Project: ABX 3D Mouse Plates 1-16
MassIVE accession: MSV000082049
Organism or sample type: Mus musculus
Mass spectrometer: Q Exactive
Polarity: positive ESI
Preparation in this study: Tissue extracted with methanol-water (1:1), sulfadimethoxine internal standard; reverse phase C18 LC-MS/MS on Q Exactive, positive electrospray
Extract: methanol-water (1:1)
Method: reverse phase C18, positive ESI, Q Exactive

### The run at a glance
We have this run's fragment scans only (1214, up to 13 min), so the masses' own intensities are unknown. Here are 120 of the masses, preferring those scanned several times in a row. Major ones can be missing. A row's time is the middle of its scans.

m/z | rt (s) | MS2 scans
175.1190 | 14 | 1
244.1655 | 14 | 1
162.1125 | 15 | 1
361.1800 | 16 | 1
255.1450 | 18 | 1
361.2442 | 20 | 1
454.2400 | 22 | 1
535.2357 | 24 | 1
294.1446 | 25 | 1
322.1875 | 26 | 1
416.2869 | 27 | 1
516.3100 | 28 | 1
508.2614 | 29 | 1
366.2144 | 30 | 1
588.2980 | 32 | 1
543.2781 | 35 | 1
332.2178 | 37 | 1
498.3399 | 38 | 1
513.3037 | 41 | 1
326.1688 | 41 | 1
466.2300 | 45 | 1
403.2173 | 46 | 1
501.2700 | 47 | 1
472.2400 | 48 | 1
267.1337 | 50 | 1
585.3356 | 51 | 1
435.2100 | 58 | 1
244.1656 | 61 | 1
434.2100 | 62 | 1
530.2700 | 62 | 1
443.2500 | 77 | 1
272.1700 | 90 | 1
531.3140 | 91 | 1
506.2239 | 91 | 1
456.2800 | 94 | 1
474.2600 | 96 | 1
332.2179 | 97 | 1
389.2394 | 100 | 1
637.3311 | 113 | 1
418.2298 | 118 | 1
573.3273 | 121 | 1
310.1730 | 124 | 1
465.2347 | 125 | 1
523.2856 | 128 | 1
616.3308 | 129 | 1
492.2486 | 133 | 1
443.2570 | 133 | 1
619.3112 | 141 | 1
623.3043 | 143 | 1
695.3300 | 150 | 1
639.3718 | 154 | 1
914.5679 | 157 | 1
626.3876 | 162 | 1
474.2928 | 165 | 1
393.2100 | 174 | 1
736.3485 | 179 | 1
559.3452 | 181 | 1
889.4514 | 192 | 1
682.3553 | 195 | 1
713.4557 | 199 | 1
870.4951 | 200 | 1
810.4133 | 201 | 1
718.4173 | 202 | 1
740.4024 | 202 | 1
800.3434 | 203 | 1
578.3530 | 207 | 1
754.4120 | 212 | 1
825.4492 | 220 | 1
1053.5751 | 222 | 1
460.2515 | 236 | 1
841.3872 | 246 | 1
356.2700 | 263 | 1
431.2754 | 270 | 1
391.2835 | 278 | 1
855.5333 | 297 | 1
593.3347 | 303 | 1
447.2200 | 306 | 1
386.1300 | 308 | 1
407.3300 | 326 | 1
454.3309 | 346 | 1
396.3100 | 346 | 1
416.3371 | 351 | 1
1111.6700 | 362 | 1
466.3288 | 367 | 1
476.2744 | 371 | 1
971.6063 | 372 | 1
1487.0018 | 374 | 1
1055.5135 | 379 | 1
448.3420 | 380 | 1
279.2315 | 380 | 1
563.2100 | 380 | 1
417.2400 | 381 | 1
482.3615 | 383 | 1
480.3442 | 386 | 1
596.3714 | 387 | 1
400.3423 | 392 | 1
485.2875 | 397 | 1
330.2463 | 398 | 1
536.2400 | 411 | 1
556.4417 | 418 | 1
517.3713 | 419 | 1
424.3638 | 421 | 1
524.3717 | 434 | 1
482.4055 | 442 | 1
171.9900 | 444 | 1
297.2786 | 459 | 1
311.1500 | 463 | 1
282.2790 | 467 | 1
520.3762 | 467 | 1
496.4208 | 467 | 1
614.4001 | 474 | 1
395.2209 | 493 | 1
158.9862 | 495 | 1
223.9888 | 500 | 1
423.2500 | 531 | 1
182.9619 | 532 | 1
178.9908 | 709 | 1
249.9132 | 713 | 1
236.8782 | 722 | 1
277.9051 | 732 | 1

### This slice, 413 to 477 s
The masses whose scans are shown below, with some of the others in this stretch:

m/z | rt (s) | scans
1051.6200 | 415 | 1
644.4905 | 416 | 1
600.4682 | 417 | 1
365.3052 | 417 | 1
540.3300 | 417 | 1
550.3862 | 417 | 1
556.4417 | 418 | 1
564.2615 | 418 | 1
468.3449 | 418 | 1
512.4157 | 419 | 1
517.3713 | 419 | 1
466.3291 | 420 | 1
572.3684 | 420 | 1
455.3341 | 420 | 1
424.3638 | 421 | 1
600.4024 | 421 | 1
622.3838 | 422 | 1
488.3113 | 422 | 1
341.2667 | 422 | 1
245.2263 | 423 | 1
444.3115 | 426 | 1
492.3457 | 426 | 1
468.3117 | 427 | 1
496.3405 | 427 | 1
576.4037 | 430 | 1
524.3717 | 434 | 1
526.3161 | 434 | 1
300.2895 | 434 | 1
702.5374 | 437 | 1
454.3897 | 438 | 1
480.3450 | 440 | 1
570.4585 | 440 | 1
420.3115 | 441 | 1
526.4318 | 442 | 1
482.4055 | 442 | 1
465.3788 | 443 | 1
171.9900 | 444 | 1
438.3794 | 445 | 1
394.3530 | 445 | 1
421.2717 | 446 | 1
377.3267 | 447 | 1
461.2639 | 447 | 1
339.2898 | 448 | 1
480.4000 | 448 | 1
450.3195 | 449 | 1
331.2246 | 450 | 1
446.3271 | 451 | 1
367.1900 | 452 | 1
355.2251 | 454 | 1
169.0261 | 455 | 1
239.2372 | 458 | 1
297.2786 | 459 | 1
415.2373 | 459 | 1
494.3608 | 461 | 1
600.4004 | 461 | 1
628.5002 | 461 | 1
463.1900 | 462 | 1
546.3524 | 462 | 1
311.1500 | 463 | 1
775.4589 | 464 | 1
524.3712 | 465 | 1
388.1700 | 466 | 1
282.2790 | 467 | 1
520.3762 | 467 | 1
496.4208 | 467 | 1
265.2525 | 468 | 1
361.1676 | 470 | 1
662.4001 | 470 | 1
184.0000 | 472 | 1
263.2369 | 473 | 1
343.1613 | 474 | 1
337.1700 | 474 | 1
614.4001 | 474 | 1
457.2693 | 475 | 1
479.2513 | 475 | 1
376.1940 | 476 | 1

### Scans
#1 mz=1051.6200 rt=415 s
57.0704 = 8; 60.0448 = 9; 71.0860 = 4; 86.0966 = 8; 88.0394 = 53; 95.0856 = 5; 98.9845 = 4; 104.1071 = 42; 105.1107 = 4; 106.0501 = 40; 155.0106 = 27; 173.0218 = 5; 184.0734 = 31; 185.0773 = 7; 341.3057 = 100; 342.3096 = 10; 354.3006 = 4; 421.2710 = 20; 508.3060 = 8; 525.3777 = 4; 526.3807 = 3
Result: Ion formula C48H97N2O18P2+; adduct and structure open. Estimated probability 0.96. Class: Glycerophospholipids.
Assigned peaks:
  m/z 57.0704 C4H9+
  m/z 60.0448 C2H6NO+
  m/z 86.0966 C5H12N+
  m/z 88.0394 C3H6NO2+
  m/z 95.0856 C7H11+
  m/z 104.1071 C5H14NO+
  m/z 106.0501 C3H8NO3+
  m/z 155.0106 C3H8O5P+
  m/z 173.0218 C3H10O6P+
  m/z 184.0734 C5H15NO4P+
  m/z 341.3057 C21H41O3+
  m/z 354.3006 C21H40NO3+

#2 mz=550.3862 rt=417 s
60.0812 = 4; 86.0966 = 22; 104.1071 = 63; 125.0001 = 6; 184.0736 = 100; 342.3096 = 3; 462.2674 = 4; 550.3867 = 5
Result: Fragments are those of a lysophosphatidylcholine. Mass fits LPC 20:1, C28H56NO7P, as [M+H]+.
Assigned peaks:
  m/z 86.0966 C5H12N+
  m/z 104.1071 C5H14NO+
  m/z 125.0001 C2H6O4P+
  m/z 184.0736 C5H15NO4P+
  m/z 550.3867 precursor

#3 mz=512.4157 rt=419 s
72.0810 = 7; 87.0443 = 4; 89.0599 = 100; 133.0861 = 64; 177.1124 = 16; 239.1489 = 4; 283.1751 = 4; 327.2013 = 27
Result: C26H58NO8+; most likely C26H54O8 as [M+NH4]+. No structure assigned. Estimated probability 0.96. Class: Organooxygen compounds.
Assigned peaks:
  m/z 87.0443 C4H7O2+
  m/z 89.0599 C4H9O2+
  m/z 133.0861 C6H13O3+
  m/z 177.1124 C8H17O4+
  m/z 327.2013 C14H31O8+

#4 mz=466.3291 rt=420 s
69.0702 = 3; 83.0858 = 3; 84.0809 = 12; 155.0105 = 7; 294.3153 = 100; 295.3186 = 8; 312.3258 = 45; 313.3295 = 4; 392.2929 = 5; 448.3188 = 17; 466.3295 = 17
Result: C23H49NO6P+; most likely C23H48NO6P as [M+H]+. No structure assigned. Estimated probability 0.97. Class: Glycerophospholipids.
Assigned peaks:
  m/z 84.0809 C5H10N+
  m/z 155.0105 C3H8O5P+
  m/z 294.3153 C20H40N+
  m/z 312.3258 C20H42NO+
  m/z 392.2929 C20H43NO4P+ (C3H6O2 lost)
  m/z 448.3188 C23H47NO5P+ (H2O lost)
  m/z 466.3295 precursor

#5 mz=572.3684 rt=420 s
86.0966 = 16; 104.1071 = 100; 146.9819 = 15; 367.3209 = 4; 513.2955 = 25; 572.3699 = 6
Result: Appears at about the same time as scan 2, and together they fit one molecule, C28H56NO7P, as [M+H]+ there and [M+Na]+ here. That would make the ion C28H56NNaO7P+.
Assigned peaks:
  m/z 86.0966 C5H12N+
  m/z 104.1071 C5H14NO+
  m/z 146.9819 C2H5NaO4P+
  m/z 513.2955 C25H47NaO7P+ (C3H9N lost)
  m/z 572.3699 precursor

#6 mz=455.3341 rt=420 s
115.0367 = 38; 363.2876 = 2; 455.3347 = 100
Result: Ion formula C24H48NaO6+; adduct and structure open. Estimated probability 0.97. Class: Fatty Acyls.
Assigned peaks:
  m/z 115.0367 C3H8NaO3+
  m/z 363.2876 C21H40NaO3+ (C3H8O3 lost)
  m/z 455.3347 precursor

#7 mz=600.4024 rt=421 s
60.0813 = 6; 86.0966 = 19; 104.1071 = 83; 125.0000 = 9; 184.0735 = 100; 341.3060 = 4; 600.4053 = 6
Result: Level 3: LPC 24:4 | C32H58NO7P | [M+H]+. Double-bond position and branching are not determined.
Assigned peaks:
  m/z 60.0813 C3H10N+
  m/z 86.0966 C5H12N+
  m/z 104.1071 C5H14NO+
  m/z 125.0000 C2H6O4P+
  m/z 184.0735 C5H15NO4P+
  m/z 600.4053 precursor

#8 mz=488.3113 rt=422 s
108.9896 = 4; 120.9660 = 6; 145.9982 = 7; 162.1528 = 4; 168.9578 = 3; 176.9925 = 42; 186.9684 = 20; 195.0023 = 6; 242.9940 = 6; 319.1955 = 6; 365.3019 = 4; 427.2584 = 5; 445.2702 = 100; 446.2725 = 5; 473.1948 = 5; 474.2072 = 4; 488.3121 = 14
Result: Appears at about the same time as scan 4, and together they fit one molecule, C23H48NO6P, as [M+H]+ there and [M+Na]+ here. Likely the lipid LPE O-18:1 (C23H48NO6P, [M+Na]+). Estimated probability 0.71.
Assigned peaks:
  m/z 145.9982 C2H6NNaO3P+
  m/z 176.9925 C3H7NaO5P+
  m/z 195.0023 C3H9NaO6P+
  m/z 427.2584 C21H41NaO5P+ (C2H7NO lost)
  m/z 445.2702 C21H43NaO6P+ (C2H5N lost)
  m/z 488.3121 precursor

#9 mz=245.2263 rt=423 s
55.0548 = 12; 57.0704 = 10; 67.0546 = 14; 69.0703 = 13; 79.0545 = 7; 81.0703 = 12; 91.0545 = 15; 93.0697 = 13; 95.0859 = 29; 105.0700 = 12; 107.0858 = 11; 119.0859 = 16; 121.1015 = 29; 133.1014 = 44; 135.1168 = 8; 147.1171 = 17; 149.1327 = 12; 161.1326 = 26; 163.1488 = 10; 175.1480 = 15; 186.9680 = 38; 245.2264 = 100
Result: Ion formula C18H29+; adduct and structure open. Estimated probability 1.00.
Assigned peaks:
  m/z 55.0548 C4H7+
  m/z 57.0704 C4H9+
  m/z 67.0546 C5H7+
  m/z 69.0703 C5H9+
  m/z 79.0545 C6H7+
  m/z 81.0703 C6H9+
  m/z 91.0545 C7H7+
  m/z 93.0697 C7H9+
  m/z 95.0859 C7H11+
  m/z 105.0700 C8H9+
  m/z 107.0858 C8H11+
  m/z 119.0859 C9H11+
  m/z 121.1015 C9H13+
  m/z 133.1014 C10H13+
  m/z 135.1168 C10H15+
  m/z 147.1171 C11H15+ (C7H14 lost)
  m/z 149.1327 C11H17+ (C7H12 lost)
  m/z 161.1326 C12H17+ (C6H12 lost)
  m/z 163.1488 C12H19+ (C6H10 lost)
  m/z 175.1480 C13H19+ (C5H10 lost)
  m/z 245.2264 precursor
Chance of each structure for C18H30O [M+H-H2O]+:
  octadeca-7,9,12,15-tetraen-6-ol, CCC=CCC=CCC=CC=CC(O)CCCCC (44%)
  octadeca-3,6,10,12-tetraen-9-ol, CCC=CCC=CCC(O)C=CC=CCCCCC (6%)
  octadeca-4,6,9,12-tetraen-3-ol, CCCCCC=CCC=CCC=CC=CC(O)CC (4%)
  other (46%)

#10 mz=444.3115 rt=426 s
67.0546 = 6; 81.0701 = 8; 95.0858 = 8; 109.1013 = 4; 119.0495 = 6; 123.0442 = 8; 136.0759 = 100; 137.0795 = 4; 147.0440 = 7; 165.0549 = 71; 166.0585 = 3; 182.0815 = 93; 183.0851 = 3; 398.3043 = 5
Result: C27H41NO4, seen as [M+H]+: FA 18:2 amide of tyrosine. The chain is known only by its carbons and double bonds. Belongs to N-acyl amide.
Assigned peaks:
  m/z 81.0701 C6H9+
  m/z 95.0858 C7H11+
  m/z 109.1013 C8H13+
  m/z 119.0495 C8H7O+
  m/z 123.0442 C7H7O2+
  m/z 136.0759 C8H10NO+
  m/z 147.0440 C9H7O2+
  m/z 165.0549 C9H9O3+
  m/z 182.0815 C9H12NO3+

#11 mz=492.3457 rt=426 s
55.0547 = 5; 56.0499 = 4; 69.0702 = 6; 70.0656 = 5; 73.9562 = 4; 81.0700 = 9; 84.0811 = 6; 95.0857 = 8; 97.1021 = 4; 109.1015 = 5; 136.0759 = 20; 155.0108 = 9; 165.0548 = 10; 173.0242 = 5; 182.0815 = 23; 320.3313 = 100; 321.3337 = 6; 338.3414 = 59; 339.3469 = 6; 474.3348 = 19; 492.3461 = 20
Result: Lipid LPE O-20:2 (C25H50NO6P, [M+H]+); chains and positions are not fixed. Estimated probability 0.91.
Assigned peaks:
  m/z 55.0547 C4H7+
  m/z 69.0702 C5H9+
  m/z 70.0656 C4H8N+
  m/z 81.0700 C6H9+
  m/z 84.0811 C5H10N+
  m/z 95.0857 C7H11+
  m/z 97.1021 C7H13+
  m/z 109.1015 C8H13+
  m/z 136.0759 C8H10NO+
  m/z 155.0108 C3H8O5P+
  m/z 165.0548 C9H9O3+
  m/z 182.0815 C9H12NO3+
  m/z 320.3313 C22H42N+
  m/z 338.3414 C22H44NO+
  m/z 474.3348 C25H49NO5P+ (H2O lost)
  m/z 492.3461 precursor

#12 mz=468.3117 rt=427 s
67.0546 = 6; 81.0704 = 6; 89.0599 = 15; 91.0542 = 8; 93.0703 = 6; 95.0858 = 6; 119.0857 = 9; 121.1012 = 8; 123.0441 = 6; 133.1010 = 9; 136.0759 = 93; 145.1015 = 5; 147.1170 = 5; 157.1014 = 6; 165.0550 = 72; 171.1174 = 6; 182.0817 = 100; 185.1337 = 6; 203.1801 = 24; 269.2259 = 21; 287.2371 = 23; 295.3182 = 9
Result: FA 20:4 amide of tyrosine, C29H41NO4, [M+H]+ (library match). Double-bond position and branching are not determined. Class: N-acyl amide.
Assigned peaks:
  m/z 67.0546 C5H7+
  m/z 81.0704 C6H9+
  m/z 91.0542 C7H7+
  m/z 93.0703 C7H9+
  m/z 95.0858 C7H11+
  m/z 119.0857 C9H11+
  m/z 121.1012 C9H13+
  m/z 123.0441 C7H7O2+
  m/z 133.1010 C10H13+
  m/z 136.0759 C8H10NO+
  m/z 145.1015 C11H13+
  m/z 147.1170 C11H15+
  m/z 157.1014 C12H13+
  m/z 165.0550 C9H9O3+
  m/z 171.1174 C13H15+
  m/z 182.0817 C9H12NO3+
  m/z 185.1337 C14H17+
  m/z 203.1801 C15H23+
  m/z 269.2259 C20H29+
  m/z 287.2371 C20H31O+

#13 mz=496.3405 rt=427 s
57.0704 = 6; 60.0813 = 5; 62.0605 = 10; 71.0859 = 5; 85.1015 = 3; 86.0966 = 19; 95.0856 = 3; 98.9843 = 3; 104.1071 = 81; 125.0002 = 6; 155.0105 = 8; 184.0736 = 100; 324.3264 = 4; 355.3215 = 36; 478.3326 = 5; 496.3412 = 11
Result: Ion formula C24H51NO7P+; adduct and structure open. Estimated probability 1.00. Class: Glycerophospholipids.
Assigned peaks:
  m/z 57.0704 C4H9+
  m/z 60.0813 C3H10N+
  m/z 62.0605 C2H8NO+
  m/z 71.0859 C5H11+
  m/z 86.0966 C5H12N+
  m/z 104.1071 C5H14NO+
  m/z 125.0002 C2H6O4P+
  m/z 155.0105 C3H8O5P+
  m/z 184.0736 C5H15NO4P+
  m/z 324.3264 C21H42NO+
  m/z 355.3215 C22H43O3+
  m/z 496.3412 precursor

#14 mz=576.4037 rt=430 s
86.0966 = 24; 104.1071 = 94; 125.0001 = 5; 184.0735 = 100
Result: Lipid: LPC 22:2 (C30H58NO7P, [M+H]+). The chain is known only by its carbons and double bonds.
Assigned peaks:
  m/z 86.0966 C5H12N+
  m/z 104.1071 C5H14NO+
  m/z 125.0001 C2H6O4P+
  m/z 184.0735 C5H15NO4P+

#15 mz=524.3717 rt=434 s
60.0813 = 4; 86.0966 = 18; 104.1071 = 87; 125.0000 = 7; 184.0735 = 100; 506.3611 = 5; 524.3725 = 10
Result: [M+H]+ of LPC 18:0, C26H54NO7P (rule-based lipid annotation). The spectrum gives chain length, not branching or attachment site.
Assigned peaks:
  m/z 60.0813 C3H10N+
  m/z 86.0966 C5H12N+
  m/z 104.1071 C5H14NO+
  m/z 125.0000 C2H6O4P+
  m/z 184.0735 C5H15NO4P+
  m/z 506.3611 C26H53NO6P+ (H2O lost)
  m/z 524.3725 precursor

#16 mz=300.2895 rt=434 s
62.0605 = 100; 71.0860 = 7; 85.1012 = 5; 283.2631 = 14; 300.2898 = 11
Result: C18H37NO2, seen as [M+H]+. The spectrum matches Palmitoylethanolamide, C(C)CCCCCCCCCCCCCC(=O)NCCO (MSI level 2). In shorthand, NAE 16:0. Chain isomers are possible. (Organic acids and derivatives / Carboximidic acids and derivatives).
Assigned peaks:
  m/z 62.0605 C2H8NO+
  m/z 71.0860 C5H11+
  m/z 85.1012 C6H13+
  m/z 283.2631 C18H35O2+ (NH3 lost)
  m/z 300.2898 precursor

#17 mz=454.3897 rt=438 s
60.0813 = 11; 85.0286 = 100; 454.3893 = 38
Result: Ion formula C27H52NO4+; adduct and structure open. Estimated probability 1.00.
Assigned peaks:
  m/z 60.0813 C3H10N+
  m/z 85.0286 C4H5O2+
  m/z 454.3893 precursor

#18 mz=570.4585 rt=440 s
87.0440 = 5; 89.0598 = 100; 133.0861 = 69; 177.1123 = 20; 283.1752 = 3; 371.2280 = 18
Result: C29H64NO9+; most likely C29H60O9 as [M+NH4]+. No structure assigned. Estimated probability 0.96.
Assigned peaks:
  m/z 87.0440 C4H7O2+
  m/z 89.0598 C4H9O2+
  m/z 133.0861 C6H13O3+
  m/z 177.1123 C8H17O4+
  m/z 371.2280 C16H35O9+
Chance of each structure for C29H60O9 [M+NH4]+:
  CCCCCCCCCCCC(C)OCCOCCOCCOCCOCCOCCOCCOCCO (26%)
  CCCCCCCCCCCCCOCCOCCOCCOCCOCCOCCOCCOCCO (14%)
  CCCCCCCCCCC(CC)OCCOCCOCCOCCOCCOCCOCCOCCO (in silico) (4%)
  CCCCCCC(CCCCCC)OCCOCCOCCOCCOCCOCCOCCOCCO (in silico) (3%)
  other (53%)

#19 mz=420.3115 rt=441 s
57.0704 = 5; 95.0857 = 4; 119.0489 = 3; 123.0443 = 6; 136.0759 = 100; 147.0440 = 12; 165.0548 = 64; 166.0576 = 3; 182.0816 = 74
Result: Tyr-C16:0, C25H41NO4, [M+H]+, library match (level 2). SMILES CCCCCCCCCCCCCCCC(=O)NC(Cc1ccc(O)cc1)C(=O)O The spectrum does not place double bonds or branches. Compound class: Organic acids and derivatives > Carboxylic acids and derivatives.
Assigned peaks:
  m/z 57.0704 C4H9+
  m/z 95.0857 C7H11+
  m/z 119.0489 C8H7O+
  m/z 123.0443 C7H7O2+
  m/z 136.0759 C8H10NO+
  m/z 147.0440 C9H7O2+
  m/z 165.0548 C9H9O3+
  m/z 182.0816 C9H12NO3+

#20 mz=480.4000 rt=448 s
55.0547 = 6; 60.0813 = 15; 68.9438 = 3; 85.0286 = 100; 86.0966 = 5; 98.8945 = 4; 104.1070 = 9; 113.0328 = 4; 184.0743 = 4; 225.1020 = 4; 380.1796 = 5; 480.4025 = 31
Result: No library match. No confident formula. By mass alone: 104.1070 C5H14NO+, 86.0966 C5H12N+, 85.0286 C4H5O2+, 60.0813 C3H10N+, 55.0547 C4H7+. Commonly read as 85.0286 (the acylcarnitine marker), though other structures fit.

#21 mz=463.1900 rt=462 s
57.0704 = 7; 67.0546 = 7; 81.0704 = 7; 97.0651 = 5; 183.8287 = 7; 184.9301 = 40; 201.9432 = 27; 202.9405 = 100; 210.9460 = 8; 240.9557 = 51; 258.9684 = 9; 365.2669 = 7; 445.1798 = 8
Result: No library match. No confident formula. By mass alone: 97.0651 C6H9O+, 81.0704 C6H9+, 67.0546 C5H7+, 57.0704 C4H9+.

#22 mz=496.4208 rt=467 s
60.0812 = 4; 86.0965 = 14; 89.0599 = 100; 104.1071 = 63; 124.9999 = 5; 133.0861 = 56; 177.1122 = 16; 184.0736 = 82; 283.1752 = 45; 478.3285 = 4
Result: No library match. No confident formula. By mass alone: 133.0861 C6H13O3+, 104.1071 C5H14NO+, 89.0599 C4H9O2+, 86.0965 C5H12N+. Commonly read as 133.0861 (polyethylene glycol unit), 104.1071 (choline), 89.0599 (polyethylene glycol unit), though other structures fit.

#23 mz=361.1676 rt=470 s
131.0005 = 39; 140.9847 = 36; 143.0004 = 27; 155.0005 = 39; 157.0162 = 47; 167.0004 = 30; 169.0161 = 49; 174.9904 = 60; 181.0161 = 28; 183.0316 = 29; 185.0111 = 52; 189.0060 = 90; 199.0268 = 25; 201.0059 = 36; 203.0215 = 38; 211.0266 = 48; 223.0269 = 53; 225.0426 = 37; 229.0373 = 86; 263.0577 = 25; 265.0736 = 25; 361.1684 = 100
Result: Probably not a sample metabolite as such: nickel adduct ion, NiC17H35O2S+. Estimated probability 0.69.

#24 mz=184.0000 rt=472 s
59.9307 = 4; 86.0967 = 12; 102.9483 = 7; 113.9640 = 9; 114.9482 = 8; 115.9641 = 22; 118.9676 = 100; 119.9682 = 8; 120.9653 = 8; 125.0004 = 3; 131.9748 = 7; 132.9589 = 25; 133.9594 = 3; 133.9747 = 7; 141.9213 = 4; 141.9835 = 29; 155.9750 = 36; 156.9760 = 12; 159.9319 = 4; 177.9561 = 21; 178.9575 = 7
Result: Likely inorganic or metal-containing ion. Estimated probability 0.80.

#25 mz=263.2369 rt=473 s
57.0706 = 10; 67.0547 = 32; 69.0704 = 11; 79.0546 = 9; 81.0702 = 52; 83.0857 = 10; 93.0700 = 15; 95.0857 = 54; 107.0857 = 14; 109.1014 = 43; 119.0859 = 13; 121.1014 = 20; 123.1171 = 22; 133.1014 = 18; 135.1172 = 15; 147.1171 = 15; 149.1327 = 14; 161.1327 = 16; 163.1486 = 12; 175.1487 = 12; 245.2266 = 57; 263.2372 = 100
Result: Ion formula C18H31O+; adduct and structure open. Estimated probability 1.00. Class: Fatty Acyls.
Assigned peaks:
  m/z 57.0706 C4H9+
  m/z 67.0547 C5H7+
  m/z 69.0704 C5H9+
  m/z 79.0546 C6H7+
  m/z 81.0702 C6H9+
  m/z 83.0857 C6H11+
  m/z 93.0700 C7H9+
  m/z 95.0857 C7H11+
  m/z 107.0857 C8H11+
  m/z 109.1014 C8H13+
  m/z 119.0859 C9H11+
  m/z 121.1014 C9H13+
  m/z 123.1171 C9H15+
  m/z 133.1014 C10H13+
  m/z 135.1172 C10H15+
  m/z 147.1171 C11H15+
  m/z 149.1327 C11H17+
  m/z 161.1327 C12H17+
  m/z 163.1486 C12H19+
  m/z 175.1487 C13H19+ (C5H12O lost)
  m/z 245.2266 C18H29+ (H2O lost)
  m/z 263.2372 precursor

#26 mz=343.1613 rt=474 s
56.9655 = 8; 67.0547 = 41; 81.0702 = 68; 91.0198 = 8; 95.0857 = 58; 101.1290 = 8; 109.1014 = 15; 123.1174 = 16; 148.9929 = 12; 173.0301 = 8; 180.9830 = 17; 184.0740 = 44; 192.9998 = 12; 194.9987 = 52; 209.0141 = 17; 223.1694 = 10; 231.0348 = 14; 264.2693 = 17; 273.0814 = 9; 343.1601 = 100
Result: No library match. No confident formula. By mass alone: 123.1174 C9H15+, 109.1014 C8H13+, 95.0857 C7H11+, 81.0702 C6H9+, 67.0547 C5H7+.

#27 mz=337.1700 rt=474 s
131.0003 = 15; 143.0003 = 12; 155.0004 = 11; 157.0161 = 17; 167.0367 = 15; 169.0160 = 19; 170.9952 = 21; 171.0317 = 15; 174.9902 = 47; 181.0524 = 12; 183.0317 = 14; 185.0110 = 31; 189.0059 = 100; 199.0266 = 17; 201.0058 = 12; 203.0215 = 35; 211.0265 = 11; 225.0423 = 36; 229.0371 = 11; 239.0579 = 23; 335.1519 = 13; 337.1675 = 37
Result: Probably not a sample metabolite as such: nickel adduct ion, NiC15H35O2S+. Estimated probability 0.66.

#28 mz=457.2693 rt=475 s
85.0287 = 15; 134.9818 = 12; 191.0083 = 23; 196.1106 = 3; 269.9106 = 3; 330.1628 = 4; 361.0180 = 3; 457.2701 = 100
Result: Best ion formula, uncertain: C22H43NaO6P+. Estimated probability 0.53.
Assigned peaks:
  m/z 85.0287 C4H5O2+
  m/z 134.9818 CH5NaO4P+
  m/z 191.0083 C4H9NaO5P+
  m/z 196.1106 C11H16O3+•
  m/z 457.2701 precursor
Chance of each structure for C22H43O6P [M+Na]+:
  CCCCCCCCCCCCCCCCCC(=O)OCC1COP(=O)(OC)O1 (in silico) (10%)
  other (90%)

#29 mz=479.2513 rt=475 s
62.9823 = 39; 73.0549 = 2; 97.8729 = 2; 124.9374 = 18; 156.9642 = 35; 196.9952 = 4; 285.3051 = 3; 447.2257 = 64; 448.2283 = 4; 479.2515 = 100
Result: Best ion formula, uncertain: C26H36N2NaO5+. Another ion of the same compound would help confirm this.

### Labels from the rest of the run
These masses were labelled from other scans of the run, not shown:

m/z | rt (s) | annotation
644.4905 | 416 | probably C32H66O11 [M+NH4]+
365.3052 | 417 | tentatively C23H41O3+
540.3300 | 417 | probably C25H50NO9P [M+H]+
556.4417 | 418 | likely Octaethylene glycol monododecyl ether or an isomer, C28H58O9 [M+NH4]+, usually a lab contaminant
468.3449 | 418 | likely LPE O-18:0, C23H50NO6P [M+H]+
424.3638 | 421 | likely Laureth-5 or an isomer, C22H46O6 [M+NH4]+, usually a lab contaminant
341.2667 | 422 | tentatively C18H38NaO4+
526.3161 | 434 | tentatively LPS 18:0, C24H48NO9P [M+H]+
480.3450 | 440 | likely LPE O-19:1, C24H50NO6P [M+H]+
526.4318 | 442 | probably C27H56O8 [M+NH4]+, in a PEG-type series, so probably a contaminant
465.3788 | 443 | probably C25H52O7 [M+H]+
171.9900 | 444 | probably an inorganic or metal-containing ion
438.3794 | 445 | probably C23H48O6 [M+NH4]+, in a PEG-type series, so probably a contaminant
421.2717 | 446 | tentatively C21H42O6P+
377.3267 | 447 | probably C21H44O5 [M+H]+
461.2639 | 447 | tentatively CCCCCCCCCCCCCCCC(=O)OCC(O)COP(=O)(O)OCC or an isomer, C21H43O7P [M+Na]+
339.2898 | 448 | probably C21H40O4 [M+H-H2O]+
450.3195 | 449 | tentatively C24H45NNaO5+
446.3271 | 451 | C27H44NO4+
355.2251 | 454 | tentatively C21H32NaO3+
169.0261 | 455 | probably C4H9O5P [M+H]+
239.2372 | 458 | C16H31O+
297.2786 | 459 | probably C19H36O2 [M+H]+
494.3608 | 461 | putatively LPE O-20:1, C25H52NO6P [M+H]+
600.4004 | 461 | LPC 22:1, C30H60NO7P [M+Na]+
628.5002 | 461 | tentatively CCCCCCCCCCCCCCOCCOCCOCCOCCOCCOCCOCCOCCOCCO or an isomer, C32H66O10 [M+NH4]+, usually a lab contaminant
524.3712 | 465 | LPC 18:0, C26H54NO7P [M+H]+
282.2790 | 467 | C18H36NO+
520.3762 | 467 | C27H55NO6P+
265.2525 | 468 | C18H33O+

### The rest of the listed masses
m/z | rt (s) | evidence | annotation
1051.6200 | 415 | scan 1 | C48H97N2O18P2+
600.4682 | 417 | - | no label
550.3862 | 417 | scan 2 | LPC 20:1, C28H56NO7P [M+H]+
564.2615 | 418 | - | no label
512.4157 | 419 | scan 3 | probably C26H54O8 [M+NH4]+
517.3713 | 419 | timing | probably [M+Na]+ of the molecule that gives 512.4157 (C26H54O8)
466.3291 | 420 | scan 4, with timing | probably [M+H]+ of the molecule that gives 488.3113 (likely LPE O-18:1)
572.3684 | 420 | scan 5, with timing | probably [M+Na]+ of the molecule that gives 550.3862 (LPC 20:1)
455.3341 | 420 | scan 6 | C24H48NaO6+
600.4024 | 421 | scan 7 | LPC 24:4, C32H58NO7P [M+H]+
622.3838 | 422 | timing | probably [M+Na]+ of the molecule that gives 600.4024 (LPC 24:4)
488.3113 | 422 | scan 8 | likely LPE O-18:1, C23H48NO6P [M+Na]+
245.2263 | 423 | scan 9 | C18H29+
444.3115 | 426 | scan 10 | putatively FA 18:2 amide of tyrosine, C27H41NO4 [M+H]+
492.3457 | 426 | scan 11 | LPE O-20:2, C25H50NO6P [M+H]+
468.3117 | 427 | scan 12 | putatively FA 20:4 amide of tyrosine, C29H41NO4 [M+H]+
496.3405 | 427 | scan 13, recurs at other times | C24H51NO7P+ (perhaps background, or a peak's tail)
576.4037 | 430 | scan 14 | LPC 22:2, C30H58NO7P [M+H]+
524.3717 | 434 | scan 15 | LPC 18:0, C26H54NO7P [M+H]+
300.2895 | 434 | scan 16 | putatively Palmitoylethanolamide or an isomer, C18H37NO2 [M+H]+
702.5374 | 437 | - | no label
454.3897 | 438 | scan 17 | C27H52NO4+
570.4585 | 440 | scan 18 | probably C29H60O9 [M+NH4]+, in a PEG-type series, so probably a contaminant
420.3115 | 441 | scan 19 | putatively Tyr-C16:0 or an isomer, C25H41NO4 [M+H]+
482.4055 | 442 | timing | probably [M+NH4]+ of the molecule that gives 465.3788 (C25H52O7)
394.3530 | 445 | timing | probably [M+NH4]+ of the molecule that gives 377.3267 (C21H44O5)
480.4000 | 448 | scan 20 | no label
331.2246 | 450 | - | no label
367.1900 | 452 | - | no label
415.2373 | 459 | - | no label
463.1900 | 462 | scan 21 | no label
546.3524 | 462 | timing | probably [M+Na]+ of the molecule that gives 524.3712 (LPC 18:0)
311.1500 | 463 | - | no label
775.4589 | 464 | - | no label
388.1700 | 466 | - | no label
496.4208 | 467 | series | likely a PEG-type polymer or detergent, in a series with steps of C2H4O
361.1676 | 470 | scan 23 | probably a nickel adduct ion
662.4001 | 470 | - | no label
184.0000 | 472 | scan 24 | probably an inorganic or metal-containing ion
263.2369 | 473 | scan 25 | C18H31O+
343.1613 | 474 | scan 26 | no label
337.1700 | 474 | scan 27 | probably a nickel adduct ion
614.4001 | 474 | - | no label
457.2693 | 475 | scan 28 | tentatively C22H43NaO6P+
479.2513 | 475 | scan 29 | tentatively C26H36N2NaO5+
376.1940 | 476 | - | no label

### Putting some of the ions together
- At 417 s, 2 masses probably come from one molecule, LPC 20:1 (C28H56NO7P): 550.3862 [M+H]+ and 572.3684 [M+Na]+.
- At 419 s, 2 masses probably come from one molecule, C26H54O8: 512.4157 [M+NH4]+ and 517.3713 [M+Na]+.
- At 421 s, 2 masses probably come from one molecule, LPC 24:4 (C32H58NO7P): 600.4024 [M+H]+ and 622.3838 [M+Na]+.
- At 422 s, 2 masses probably come from one molecule, likely LPE O-18:1 (C23H48NO6P): 488.3113 [M+Na]+ and 466.3291 [M+H]+.
- At 443 s, 2 masses probably come from one molecule, C25H52O7: 465.3788 [M+H]+ and 482.4055 [M+NH4]+.
- At 447 s, 2 masses probably come from one molecule, C21H44O5: 377.3267 [M+H]+ and 394.3530 [M+NH4]+.
- At 465 s, 2 masses probably come from one molecule, LPC 18:0 (C26H54NO7P): 524.3712 [M+H]+ and 546.3524 [M+Na]+.